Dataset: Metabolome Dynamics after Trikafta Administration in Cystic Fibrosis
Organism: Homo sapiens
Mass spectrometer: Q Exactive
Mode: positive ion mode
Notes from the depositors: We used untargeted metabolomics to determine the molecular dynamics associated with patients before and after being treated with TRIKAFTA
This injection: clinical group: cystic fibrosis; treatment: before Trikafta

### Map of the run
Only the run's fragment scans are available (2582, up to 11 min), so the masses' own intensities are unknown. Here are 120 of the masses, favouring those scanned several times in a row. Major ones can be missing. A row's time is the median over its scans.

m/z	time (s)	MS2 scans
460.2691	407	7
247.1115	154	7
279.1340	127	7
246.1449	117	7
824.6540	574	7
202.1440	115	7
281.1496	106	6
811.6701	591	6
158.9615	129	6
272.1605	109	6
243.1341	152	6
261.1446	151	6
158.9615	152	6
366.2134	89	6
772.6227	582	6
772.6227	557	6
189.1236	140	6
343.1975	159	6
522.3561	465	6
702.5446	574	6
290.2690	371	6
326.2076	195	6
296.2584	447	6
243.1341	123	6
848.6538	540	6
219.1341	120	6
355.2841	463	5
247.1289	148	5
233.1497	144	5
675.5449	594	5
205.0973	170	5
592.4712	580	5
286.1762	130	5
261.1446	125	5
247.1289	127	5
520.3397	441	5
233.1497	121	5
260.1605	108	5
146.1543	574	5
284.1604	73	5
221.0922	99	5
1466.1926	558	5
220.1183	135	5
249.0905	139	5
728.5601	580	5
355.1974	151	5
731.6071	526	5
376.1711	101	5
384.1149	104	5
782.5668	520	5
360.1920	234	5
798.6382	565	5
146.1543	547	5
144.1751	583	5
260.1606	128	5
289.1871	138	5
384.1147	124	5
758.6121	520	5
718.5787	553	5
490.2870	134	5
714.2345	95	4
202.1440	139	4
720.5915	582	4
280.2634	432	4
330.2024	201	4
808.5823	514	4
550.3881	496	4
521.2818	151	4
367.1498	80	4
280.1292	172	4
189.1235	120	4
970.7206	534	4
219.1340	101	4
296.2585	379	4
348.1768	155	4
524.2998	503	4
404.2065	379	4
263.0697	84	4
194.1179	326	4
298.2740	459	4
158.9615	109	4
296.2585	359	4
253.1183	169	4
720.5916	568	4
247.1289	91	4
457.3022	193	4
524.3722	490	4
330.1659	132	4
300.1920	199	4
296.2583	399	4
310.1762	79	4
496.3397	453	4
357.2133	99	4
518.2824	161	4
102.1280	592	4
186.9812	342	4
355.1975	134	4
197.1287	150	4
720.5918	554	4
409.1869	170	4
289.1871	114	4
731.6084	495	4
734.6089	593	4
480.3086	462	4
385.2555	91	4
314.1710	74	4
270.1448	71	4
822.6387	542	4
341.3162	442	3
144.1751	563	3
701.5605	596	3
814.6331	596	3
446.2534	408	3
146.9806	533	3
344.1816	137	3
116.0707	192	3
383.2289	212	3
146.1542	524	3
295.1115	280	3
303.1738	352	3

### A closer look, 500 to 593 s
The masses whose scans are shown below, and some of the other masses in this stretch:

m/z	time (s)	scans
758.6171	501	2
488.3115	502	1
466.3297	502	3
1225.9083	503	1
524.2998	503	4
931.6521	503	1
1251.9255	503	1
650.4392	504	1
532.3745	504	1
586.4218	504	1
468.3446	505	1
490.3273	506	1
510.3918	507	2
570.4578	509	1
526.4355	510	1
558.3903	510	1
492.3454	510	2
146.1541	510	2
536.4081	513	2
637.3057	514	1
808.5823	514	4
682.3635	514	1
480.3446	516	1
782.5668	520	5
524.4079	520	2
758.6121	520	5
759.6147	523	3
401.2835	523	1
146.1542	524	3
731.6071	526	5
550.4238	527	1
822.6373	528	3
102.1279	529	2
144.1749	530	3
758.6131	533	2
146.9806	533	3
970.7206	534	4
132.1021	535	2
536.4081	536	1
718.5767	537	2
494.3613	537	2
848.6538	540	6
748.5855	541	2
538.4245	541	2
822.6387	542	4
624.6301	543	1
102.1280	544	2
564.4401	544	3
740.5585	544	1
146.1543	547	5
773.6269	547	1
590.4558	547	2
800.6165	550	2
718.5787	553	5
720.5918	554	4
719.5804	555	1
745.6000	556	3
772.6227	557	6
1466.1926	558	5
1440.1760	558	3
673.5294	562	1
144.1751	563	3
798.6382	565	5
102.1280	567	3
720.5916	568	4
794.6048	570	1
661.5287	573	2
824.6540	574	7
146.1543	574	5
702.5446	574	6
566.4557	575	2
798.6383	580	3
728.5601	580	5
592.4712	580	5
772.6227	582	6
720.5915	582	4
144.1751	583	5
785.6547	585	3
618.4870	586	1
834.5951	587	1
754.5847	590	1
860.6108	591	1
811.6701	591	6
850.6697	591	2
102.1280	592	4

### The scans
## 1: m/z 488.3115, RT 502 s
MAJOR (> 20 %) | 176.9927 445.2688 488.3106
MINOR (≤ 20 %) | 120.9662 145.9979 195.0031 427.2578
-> Probably LPE O-18:1, C23H48NO6P, as [M+Na]+. Confidence 0.72.
Peak formulas, by exact mass:
  m/z 145.9979 C2H6NNaO3P+
  m/z 176.9927 C3H7NaO5P+
  m/z 427.2578 C21H41NaO5P+ loss of C2H7NO
  m/z 445.2688 C21H43NaO6P+ loss of C2H5N
  m/z 488.3106 C23H48NNaO6P+ precursor

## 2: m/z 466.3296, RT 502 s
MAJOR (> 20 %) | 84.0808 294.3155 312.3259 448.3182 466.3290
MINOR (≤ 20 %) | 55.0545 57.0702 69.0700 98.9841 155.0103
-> Appears at about the same time as scan 1, and together they fit one molecule, C23H48NO6P, as [M+Na]+ there and [M+H]+ here. That would make the ion C23H49NO6P+.
Peak formulas, by exact mass:
  m/z 55.0545 C4H7+
  m/z 57.0702 C4H9+
  m/z 69.0700 C5H9+
  m/z 84.0808 C5H10N+
  m/z 98.9841 H4O4P+
  m/z 155.0103 C3H8O5P+
  m/z 294.3155 C20H40N+
  m/z 312.3259 C20H42NO+
  m/z 448.3182 C23H47NO5P+ loss of H2O
  m/z 466.3290 C23H49NO6P+ precursor

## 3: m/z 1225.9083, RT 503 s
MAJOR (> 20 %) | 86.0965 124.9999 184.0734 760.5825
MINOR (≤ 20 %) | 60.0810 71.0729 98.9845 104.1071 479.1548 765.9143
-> Fragments with one fitting formula: 86.0965 C5H12N+, 60.0810 C3H10N+. No formula scored well. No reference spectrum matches.

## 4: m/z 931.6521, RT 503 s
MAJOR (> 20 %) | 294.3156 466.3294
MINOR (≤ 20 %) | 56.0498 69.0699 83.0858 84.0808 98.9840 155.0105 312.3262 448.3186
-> Comes out with scan 1, and the two masses fit one molecule, C23H48NO6P, as [M+Na]+ there and [2M+H]+ here. The ion is then C46H97N2O12P2+.
Peak formulas, by exact mass:
  m/z 84.0808 C5H10N+
  m/z 98.9840 H4O4P+
  m/z 155.0105 C3H8O5P+
  m/z 294.3156 C20H40N+
  m/z 312.3262 C20H42NO+
  m/z 448.3186 C23H47NO5P+

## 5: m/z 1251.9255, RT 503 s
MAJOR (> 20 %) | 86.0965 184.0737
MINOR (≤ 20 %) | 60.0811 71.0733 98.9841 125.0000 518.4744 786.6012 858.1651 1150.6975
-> Fragments with one fitting formula: 86.0965 C5H12N+, 60.0811 C3H10N+. No formula scored well. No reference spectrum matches.

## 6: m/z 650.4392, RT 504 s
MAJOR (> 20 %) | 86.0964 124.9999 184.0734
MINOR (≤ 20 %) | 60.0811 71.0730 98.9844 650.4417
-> Probably PC 25:1;O, C33H65NO9P, as [M]+. Confidence 0.70.
Peak formulas, by exact mass:
  m/z 60.0811 C3H10N+
  m/z 86.0964 C5H12N+
  m/z 124.9999 C2H6O4P+
  m/z 184.0734 C5H15NO4P+
  m/z 650.4417 C33H65NO9P+ precursor

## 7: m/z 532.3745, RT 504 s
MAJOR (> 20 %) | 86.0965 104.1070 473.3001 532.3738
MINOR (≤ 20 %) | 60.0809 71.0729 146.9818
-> C26H56NO6P, seen as [M+Na]+: LPC O-18:0. Compound class: ether lysophosphatidylcholine.
Peak formulas, by exact mass:
  m/z 60.0809 C3H10N+
  m/z 86.0965 C5H12N+
  m/z 104.1070 C5H14NO+
  m/z 146.9818 C2H5NaO4P+
  m/z 473.3001 C23H47NaO6P+ loss of C3H9N
  m/z 532.3738 C26H56NNaO6P+ precursor

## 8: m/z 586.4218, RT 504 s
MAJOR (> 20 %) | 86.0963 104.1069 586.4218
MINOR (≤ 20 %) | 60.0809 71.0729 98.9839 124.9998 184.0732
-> Probably LPC O-22:1, C30H62NO6P, as [M+Na]+. This scan alone may not settle the call. Confidence 0.81.
Peak formulas, by exact mass:
  m/z 60.0809 C3H10N+
  m/z 86.0963 C5H12N+
  m/z 104.1069 C5H14NO+
  m/z 586.4218 C30H62NNaO6P+ precursor

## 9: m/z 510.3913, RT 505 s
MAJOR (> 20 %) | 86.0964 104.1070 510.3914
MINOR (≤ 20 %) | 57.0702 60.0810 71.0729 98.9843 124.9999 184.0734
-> Elutes with scan 7, and together they fit one molecule, C26H56NO6P, as [M+Na]+ there and [M+H]+ here. So this ion is probably C26H57NO6P+.
Peak formulas, by exact mass:
  m/z 60.0810 C3H10N+
  m/z 86.0964 C5H12N+
  m/z 104.1070 C5H14NO+
  m/z 124.9999 C2H6O4P+
  m/z 184.0734 C5H15NO4P+
  m/z 510.3914 C26H57NO6P+ precursor

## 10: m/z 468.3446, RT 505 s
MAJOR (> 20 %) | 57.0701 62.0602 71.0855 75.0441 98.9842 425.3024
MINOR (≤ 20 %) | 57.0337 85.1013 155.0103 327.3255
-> Tentatively the lipid LPE O-18:0 (C23H50NO6P, [M+H]+). Confidence 0.70.
Peak formulas, by exact mass:
  m/z 57.0337 C3H5O+
  m/z 57.0701 C4H9+
  m/z 62.0602 C2H8NO+
  m/z 71.0855 C5H11+
  m/z 75.0441 C3H7O2+
  m/z 85.1013 C6H13+
  m/z 98.9842 H4O4P+
  m/z 155.0103 C3H8O5P+
  m/z 327.3255 C21H43O2+
  m/z 425.3024 C21H46O6P+ loss of C2H5N

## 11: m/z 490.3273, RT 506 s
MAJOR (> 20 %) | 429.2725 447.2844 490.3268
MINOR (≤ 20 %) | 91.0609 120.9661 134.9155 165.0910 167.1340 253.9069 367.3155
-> Elutes with scan 10, and the two masses fit one molecule, C23H50NO6P, as [M+H]+ there and [M+Na]+ here. Probably LPE O-18:0, C23H50NO6P, as [M+Na]+. Confidence 0.81.
Peak formulas, by exact mass:
  m/z 165.0910 C10H13O2+
  m/z 429.2725 C21H43NaO5P+ loss of C2H7NO
  m/z 447.2844 C21H45NaO6P+ loss of C2H5N
  m/z 490.3268 C23H50NNaO6P+ precursor

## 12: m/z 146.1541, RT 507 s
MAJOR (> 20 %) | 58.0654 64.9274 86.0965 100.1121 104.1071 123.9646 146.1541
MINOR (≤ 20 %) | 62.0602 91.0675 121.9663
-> Ion formula C8H20NO+; adduct and structure open. Confidence 1.00. Likely class: Organonitrogen compounds. Possibly formed in the source.
Peak formulas, by exact mass:
  m/z 58.0654 C3H8N+ loss of C5H12O
  m/z 62.0602 C2H8NO+ loss of C6H12
  m/z 86.0965 C5H12N+ loss of C3H8O
  m/z 100.1121 C6H14N+ loss of C2H6O
  m/z 104.1071 C5H14NO+ loss of C3H6
  m/z 146.1541 C8H20NO+ precursor

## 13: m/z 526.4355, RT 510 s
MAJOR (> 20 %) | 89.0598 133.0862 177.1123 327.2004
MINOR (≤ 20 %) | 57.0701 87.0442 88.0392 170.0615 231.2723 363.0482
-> Fragments with one fitting formula: 133.0862 C6H13O3+, 89.0598 C4H9O2+, 88.0392 C3H6NO2+, 87.0442 C4H7O2+. No formula scored well. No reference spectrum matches.

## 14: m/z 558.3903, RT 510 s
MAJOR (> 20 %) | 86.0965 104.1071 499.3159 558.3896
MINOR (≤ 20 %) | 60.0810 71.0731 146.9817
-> Likely formula C28H58NO6P ([M+Na]+, ion C28H58NNaO6P+). Confidence 0.99. Likely class: Glycerophospholipids.
Peak formulas, by exact mass:
  m/z 86.0965 C5H12N+
  m/z 104.1071 C5H14NO+
  m/z 146.9817 C2H5NaO4P+
  m/z 499.3159 C25H49NaO6P+ loss of C3H9N
  m/z 558.3896 C28H58NNaO6P+ precursor

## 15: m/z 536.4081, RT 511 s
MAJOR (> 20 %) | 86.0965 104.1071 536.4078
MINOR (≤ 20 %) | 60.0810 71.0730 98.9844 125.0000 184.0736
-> Comes out with scan 14, and the two masses fit one molecule, C28H58NO6P, as [M+Na]+ there and [M+H]+ here. Probably LPC O-20:1, C28H58NO6P, as [M+H]+. Confidence 0.87.
Peak formulas, by exact mass:
  m/z 60.0810 C3H10N+
  m/z 86.0965 C5H12N+
  m/z 104.1071 C5H14NO+
  m/z 125.0000 C2H6O4P+
  m/z 184.0736 C5H15NO4P+
  m/z 536.4078 C28H59NO6P+ precursor

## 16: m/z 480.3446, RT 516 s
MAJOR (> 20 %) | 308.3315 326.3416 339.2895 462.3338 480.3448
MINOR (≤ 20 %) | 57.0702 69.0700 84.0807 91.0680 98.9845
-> Probably LPE O-19:1, C24H50NO6P, as [M+H]+. Confidence 0.80.
Peak formulas, by exact mass:
  m/z 57.0702 C4H9+
  m/z 69.0700 C5H9+
  m/z 84.0807 C5H10N+
  m/z 98.9845 H4O4P+
  m/z 308.3315 C21H42N+
  m/z 326.3416 C21H44NO+
  m/z 339.2895 C21H39O3+
  m/z 462.3338 C24H49NO5P+ loss of H2O
  m/z 480.3448 C24H51NO6P+ precursor

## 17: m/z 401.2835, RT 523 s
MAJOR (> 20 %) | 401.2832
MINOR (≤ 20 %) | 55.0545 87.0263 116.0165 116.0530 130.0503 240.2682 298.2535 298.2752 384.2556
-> Likely formula C21H40N2O3S ([M+H]+, ion C21H41N2O3S+). Confidence 0.85.
Peak formulas, by exact mass:
  m/z 55.0545 C4H7+
  m/z 87.0263 C4H7S+
  m/z 116.0165 C4H6NOS+
  m/z 116.0530 C5H10NS+
  m/z 130.0503 C5H8NO3+
  m/z 240.2682 C16H34N+
  m/z 298.2535 C21H32N+
  m/z 298.2752 C18H36NO2+
  m/z 384.2556 C21H38NO3S+ loss of NH3
  m/z 401.2832 C21H41N2O3S+ precursor
Chance of each structure for C21H40N2O3S [M+H]+:
  CCCCCCCCCCCCCCCC1NC(C(=O)NCC(=O)O)CS1 (in silico), p=19%
  not listed, p=81%

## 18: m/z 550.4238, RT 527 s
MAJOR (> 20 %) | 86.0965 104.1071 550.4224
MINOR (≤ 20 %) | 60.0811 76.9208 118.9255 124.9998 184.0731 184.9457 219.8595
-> Probably LPC O-21:1, C29H60NO6P, as [M+H]+. Confidence 0.80.
Peak formulas, by exact mass:
  m/z 60.0811 C3H10N+
  m/z 86.0965 C5H12N+
  m/z 104.1071 C5H14NO+
  m/z 124.9998 C2H6O4P+
  m/z 184.0731 C5H15NO4P+
  m/z 550.4224 C29H61NO6P+ precursor

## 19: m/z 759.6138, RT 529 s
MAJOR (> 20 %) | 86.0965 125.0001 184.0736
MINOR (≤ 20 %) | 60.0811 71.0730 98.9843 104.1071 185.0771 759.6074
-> Fragments with one fitting formula: 86.0965 C5H12N+, 60.0811 C3H10N+. No formula scored well. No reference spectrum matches.

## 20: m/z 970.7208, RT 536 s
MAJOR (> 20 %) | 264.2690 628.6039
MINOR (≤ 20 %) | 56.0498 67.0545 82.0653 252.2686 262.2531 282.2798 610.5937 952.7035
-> Likely formula C54H99NO13 ([M+H]+, ion C54H100NO13+). Confidence 0.97. Likely class: Sphingolipids.
Peak formulas, by exact mass:
  m/z 56.0498 C3H6N+
  m/z 67.0545 C5H7+
  m/z 82.0653 C5H8N+
  m/z 252.2686 C17H34N+
  m/z 262.2531 C18H32N+
  m/z 264.2690 C18H34N+
  m/z 282.2798 C18H36NO+
  m/z 610.5937 C42H76NO+
  m/z 628.6039 C42H78NO2+

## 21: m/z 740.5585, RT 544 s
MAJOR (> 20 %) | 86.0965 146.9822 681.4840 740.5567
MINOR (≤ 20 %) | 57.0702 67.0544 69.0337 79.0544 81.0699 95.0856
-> Probably PC O-32:1, C40H80NO7P, as [M+Na]+. Confidence 0.87.
Peak formulas, by exact mass:
  m/z 57.0702 C4H9+
  m/z 67.0544 C5H7+
  m/z 69.0337 C4H5O+
  m/z 79.0544 C6H7+
  m/z 81.0699 C6H9+
  m/z 86.0965 C5H12N+
  m/z 95.0856 C7H11+
  m/z 146.9822 C2H5NaO4P+
  m/z 681.4840 C37H71NaO7P+ loss of C3H9N
  m/z 740.5567 C40H80NNaO7P+ precursor

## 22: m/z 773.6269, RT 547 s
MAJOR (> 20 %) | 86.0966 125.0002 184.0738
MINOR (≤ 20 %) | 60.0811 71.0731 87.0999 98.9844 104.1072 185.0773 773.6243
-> Probably PC O-36:2, C44H86NO7P, as [M+H]+. What was isolated is the M+1 isotope of that ion. Confidence 0.77.

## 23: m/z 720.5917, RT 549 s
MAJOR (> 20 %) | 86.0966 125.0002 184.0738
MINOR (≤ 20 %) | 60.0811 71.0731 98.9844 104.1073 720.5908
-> [M+H]+ of PC O-32:0, C40H82NO7P (rule-based lipid annotation).
Peak formulas, by exact mass:
  m/z 60.0811 C3H10N+
  m/z 86.0966 C5H12N+
  m/z 125.0002 C2H6O4P+
  m/z 184.0738 C5H15NO4P+
  m/z 720.5908 C40H83NO7P+ precursor

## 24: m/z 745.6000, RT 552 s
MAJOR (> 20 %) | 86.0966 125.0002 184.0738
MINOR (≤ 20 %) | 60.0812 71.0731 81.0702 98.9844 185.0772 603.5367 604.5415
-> Fragments with one fitting formula: 86.0966 C5H12N+, 60.0812 C3H10N+. Ranked ion formulas (unconfirmed): C45H82N2O4P+ 0.09. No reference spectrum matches.

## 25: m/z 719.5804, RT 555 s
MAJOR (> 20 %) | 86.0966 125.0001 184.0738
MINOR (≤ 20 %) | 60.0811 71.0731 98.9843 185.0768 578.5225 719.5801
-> Probably PC O-32:1, C40H80NO7P, as [M+H]+. What was isolated is the M+1 isotope of that ion. Confidence 0.84.

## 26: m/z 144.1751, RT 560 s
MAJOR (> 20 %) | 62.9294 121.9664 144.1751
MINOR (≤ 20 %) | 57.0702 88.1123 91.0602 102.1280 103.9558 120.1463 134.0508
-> Best ion formula, uncertain: C9H22N+. Much of the strong signal is not assigned to this ion.

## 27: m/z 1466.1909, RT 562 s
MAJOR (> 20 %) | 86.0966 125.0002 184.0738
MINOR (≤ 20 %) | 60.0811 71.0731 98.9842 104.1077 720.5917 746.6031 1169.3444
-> Fragments with one fitting formula: 86.0966 C5H12N+, 60.0811 C3H10N+. No formula scored well. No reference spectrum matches.

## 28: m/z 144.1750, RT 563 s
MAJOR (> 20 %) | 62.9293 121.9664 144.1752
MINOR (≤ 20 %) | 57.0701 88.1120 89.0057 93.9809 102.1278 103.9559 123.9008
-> Best ion formula, uncertain: C9H22N+. Much of the strong signal is not assigned to this ion.

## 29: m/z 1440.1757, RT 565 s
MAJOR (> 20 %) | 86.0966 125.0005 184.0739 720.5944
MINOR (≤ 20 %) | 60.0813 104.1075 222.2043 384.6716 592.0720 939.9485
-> This mass peaks at the same time as that of scan 23, and the two masses fit one molecule, C40H82NO7P, as [M+H]+ there and [2M+H]+ here. Probably PE O-35:0, C40H82NO7P, as [2M+H]+. Another ion of the same compound would help confirm this. Confidence 0.82.
Peak formulas, by exact mass:
  m/z 60.0813 C3H10N+
  m/z 86.0966 C5H12N+
  m/z 104.1075 C5H14NO+
  m/z 125.0005 C2H6O4P+
  m/z 184.0739 C5H15NO4P+

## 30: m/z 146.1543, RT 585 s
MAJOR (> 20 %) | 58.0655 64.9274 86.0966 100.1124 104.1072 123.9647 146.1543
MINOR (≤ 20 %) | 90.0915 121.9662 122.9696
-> Likely formula C8H19NO ([M+H]+, ion C8H20NO+). Confidence 0.86. Likely class: Organonitrogen compounds.
Peak formulas, by exact mass:
  m/z 58.0655 C3H8N+ loss of C5H12O
  m/z 86.0966 C5H12N+ loss of C3H8O
  m/z 90.0915 C4H12NO+ loss of C4H8
  m/z 100.1124 C6H14N+ loss of C2H6O
  m/z 104.1072 C5H14NO+ loss of C3H6
  m/z 146.1543 C8H20NO+ precursor
Chance of each structure for C8H19NO [M+H]+:
  CCCC[N+](C)([O-])CCC (in silico), p=16%
  N-ethyl-N-propylpropan-1-amine oxide, CCC[N+]([O-])(CC)CCC, p=7%
  not listed, p=77%

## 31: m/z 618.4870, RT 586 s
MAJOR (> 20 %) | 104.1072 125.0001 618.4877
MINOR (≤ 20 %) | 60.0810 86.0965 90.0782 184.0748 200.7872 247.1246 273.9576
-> Probably LPC O-26:2, C34H68NO6P, as [M+H]+. Confidence 0.81.
Peak formulas, by exact mass:
  m/z 60.0810 C3H10N+
  m/z 86.0965 C5H12N+
  m/z 104.1072 C5H14NO+
  m/z 125.0001 C2H6O4P+
  m/z 184.0748 C12H10NO+
  m/z 618.4877 C34H69NO6P+ precursor

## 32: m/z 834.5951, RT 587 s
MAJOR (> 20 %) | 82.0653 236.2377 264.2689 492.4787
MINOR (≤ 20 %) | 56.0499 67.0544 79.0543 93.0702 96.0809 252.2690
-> Likely formula C44H83NO13 ([M+H]+, ion C44H84NO13+). Confidence 0.97. Likely class: Sphingolipids.
Peak formulas, by exact mass:
  m/z 56.0499 C3H6N+
  m/z 67.0544 C5H7+
  m/z 79.0543 C6H7+
  m/z 82.0653 C5H8N+
  m/z 93.0702 C7H9+
  m/z 96.0809 C6H10N+
  m/z 236.2377 C16H30N+
  m/z 252.2690 C17H34N+
  m/z 264.2689 C18H34N+
  m/z 492.4787 C32H62NO2+

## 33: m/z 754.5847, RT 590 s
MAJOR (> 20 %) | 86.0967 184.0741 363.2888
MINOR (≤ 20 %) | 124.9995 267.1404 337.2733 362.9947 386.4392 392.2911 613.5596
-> Fragments with one fitting formula: 86.0967 C5H12N+. No formula scored well. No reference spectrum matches.

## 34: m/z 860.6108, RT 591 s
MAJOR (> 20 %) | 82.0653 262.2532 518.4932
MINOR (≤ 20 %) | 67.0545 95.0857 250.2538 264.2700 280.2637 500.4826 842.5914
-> Tentatively the lipid Hex2Cer 34:2;O2 (C46H85NO13, [M+H]+). Confidence 0.76.
Peak formulas, by exact mass:
  m/z 67.0545 C5H7+
  m/z 82.0653 C5H8N+
  m/z 95.0857 C7H11+
  m/z 250.2538 C17H32N+
  m/z 262.2532 C18H32N+
  m/z 280.2637 C18H34NO+
  m/z 500.4826 C34H62NO+
  m/z 518.4932 C34H64NO2+

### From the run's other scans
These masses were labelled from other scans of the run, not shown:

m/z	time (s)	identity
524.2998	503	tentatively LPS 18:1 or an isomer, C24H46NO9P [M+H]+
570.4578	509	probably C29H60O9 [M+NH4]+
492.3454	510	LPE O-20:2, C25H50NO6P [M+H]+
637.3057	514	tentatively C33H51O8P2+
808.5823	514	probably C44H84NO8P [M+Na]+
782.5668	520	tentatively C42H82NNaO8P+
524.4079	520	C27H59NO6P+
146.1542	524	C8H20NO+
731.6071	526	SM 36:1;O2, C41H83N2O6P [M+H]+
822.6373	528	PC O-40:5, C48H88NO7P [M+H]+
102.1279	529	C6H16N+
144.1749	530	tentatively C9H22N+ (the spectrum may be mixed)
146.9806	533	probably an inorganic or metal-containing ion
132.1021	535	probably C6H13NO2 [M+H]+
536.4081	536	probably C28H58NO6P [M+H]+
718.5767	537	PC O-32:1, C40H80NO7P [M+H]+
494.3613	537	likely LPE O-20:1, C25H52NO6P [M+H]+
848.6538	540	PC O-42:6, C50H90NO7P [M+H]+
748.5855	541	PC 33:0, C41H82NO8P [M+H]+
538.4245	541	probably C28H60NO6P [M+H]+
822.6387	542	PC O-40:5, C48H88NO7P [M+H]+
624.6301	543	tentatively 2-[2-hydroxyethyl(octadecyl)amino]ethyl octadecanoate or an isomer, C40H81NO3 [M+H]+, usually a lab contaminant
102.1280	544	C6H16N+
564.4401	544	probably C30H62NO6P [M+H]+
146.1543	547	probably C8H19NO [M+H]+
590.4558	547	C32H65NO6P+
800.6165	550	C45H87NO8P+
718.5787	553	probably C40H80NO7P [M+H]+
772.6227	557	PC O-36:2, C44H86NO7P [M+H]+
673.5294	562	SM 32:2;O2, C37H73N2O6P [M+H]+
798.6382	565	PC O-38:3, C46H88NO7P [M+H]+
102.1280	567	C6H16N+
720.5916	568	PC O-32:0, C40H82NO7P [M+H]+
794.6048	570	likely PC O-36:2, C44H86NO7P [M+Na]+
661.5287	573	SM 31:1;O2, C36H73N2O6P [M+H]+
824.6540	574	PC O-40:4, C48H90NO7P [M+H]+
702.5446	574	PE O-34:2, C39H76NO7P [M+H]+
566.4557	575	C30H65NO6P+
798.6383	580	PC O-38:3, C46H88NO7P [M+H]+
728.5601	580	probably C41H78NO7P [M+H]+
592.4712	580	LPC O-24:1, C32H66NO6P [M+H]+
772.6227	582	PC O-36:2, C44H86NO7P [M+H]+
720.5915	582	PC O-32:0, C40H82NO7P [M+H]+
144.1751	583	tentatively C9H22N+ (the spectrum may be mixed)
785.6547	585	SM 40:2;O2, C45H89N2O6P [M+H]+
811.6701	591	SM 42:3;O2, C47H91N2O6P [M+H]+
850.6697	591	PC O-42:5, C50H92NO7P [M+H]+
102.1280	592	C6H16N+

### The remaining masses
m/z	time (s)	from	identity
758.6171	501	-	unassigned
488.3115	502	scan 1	likely LPE O-18:1, C23H48NO6P [M+Na]+
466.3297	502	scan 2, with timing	probably [M+H]+ of the molecule that gives 488.3115 (likely LPE O-18:1)
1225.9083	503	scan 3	unassigned
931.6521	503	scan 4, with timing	probably [2M+H]+ of the molecule that gives 488.3115 (likely LPE O-18:1)
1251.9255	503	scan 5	unassigned
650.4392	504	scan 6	likely PC 25:1;O, C33H65NO9P [M]+
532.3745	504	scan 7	putatively LPC O-18:0, C26H56NO6P [M+Na]+
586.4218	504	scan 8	likely LPC O-22:1, C30H62NO6P [M+Na]+
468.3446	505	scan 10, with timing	probably [M+H]+ of the molecule that gives 490.3273 (likely LPE O-18:0)
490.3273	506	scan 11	likely LPE O-18:0, C23H50NO6P [M+Na]+
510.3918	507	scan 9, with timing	probably [M+H]+ of the molecule that gives 532.3745 (putatively LPC O-18:0)
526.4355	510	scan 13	unassigned
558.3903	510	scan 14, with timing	probably [M+Na]+ of the molecule that gives 536.4081 (likely LPC O-20:1)
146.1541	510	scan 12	C8H20NO+
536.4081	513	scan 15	likely LPC O-20:1, C28H58NO6P [M+H]+
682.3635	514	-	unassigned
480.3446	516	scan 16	likely LPE O-19:1, C24H50NO6P [M+H]+
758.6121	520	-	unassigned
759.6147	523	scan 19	unassigned
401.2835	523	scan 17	probably C21H40N2O3S [M+H]+
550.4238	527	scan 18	likely LPC O-21:1, C29H60NO6P [M+H]+
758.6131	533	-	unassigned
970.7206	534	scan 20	probably C54H99NO13 [M+H]+
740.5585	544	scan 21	likely PC O-32:1, C40H80NO7P [M+Na]+
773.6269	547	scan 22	perhaps an isotope peak of C44H87NO7P+
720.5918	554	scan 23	PC O-32:0, C40H82NO7P [M+H]+
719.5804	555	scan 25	perhaps an isotope peak of C40H81NO7P+
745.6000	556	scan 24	unassigned
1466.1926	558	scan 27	unassigned
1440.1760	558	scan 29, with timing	probably [2M+H]+ of the molecule that gives 720.5918 (PC O-32:0)
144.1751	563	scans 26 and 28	tentatively C9H22N+ (the spectrum may be mixed)
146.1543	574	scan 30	probably C8H19NO [M+H]+
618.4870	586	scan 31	likely LPC O-26:2, C34H68NO6P [M+H]+
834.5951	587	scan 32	probably C44H83NO13 [M+H]+
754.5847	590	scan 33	unassigned
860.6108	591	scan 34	tentatively Hex2Cer 34:2;O2, C46H85NO13 [M+H]+

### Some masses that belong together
- At 502 s, 3 masses probably come from one molecule, likely LPE O-18:1 (C23H48NO6P): 488.3115 [M+Na]+, 466.3297 [M+H]+ and 931.6521 [2M+H]+.
- At 504 s, 2 masses probably come from one molecule, putatively LPC O-18:0 (C26H56NO6P): 532.3745 [M+Na]+ and 510.3918 [M+H]+.
- At 506 s, 2 masses probably come from one molecule, likely LPE O-18:0 (C23H50NO6P): 490.3273 [M+Na]+ and 468.3446 [M+H]+.
- At 513 s, 2 masses probably come from one molecule, likely LPC O-20:1 (C28H58NO6P): 536.4081 [M+H]+ and 558.3903 [M+Na]+.
- At 554 s, 2 masses probably come from one molecule, PC O-32:0 (C40H82NO7P): 720.5918 [M+H]+ and 1440.1760 [2M+H]+.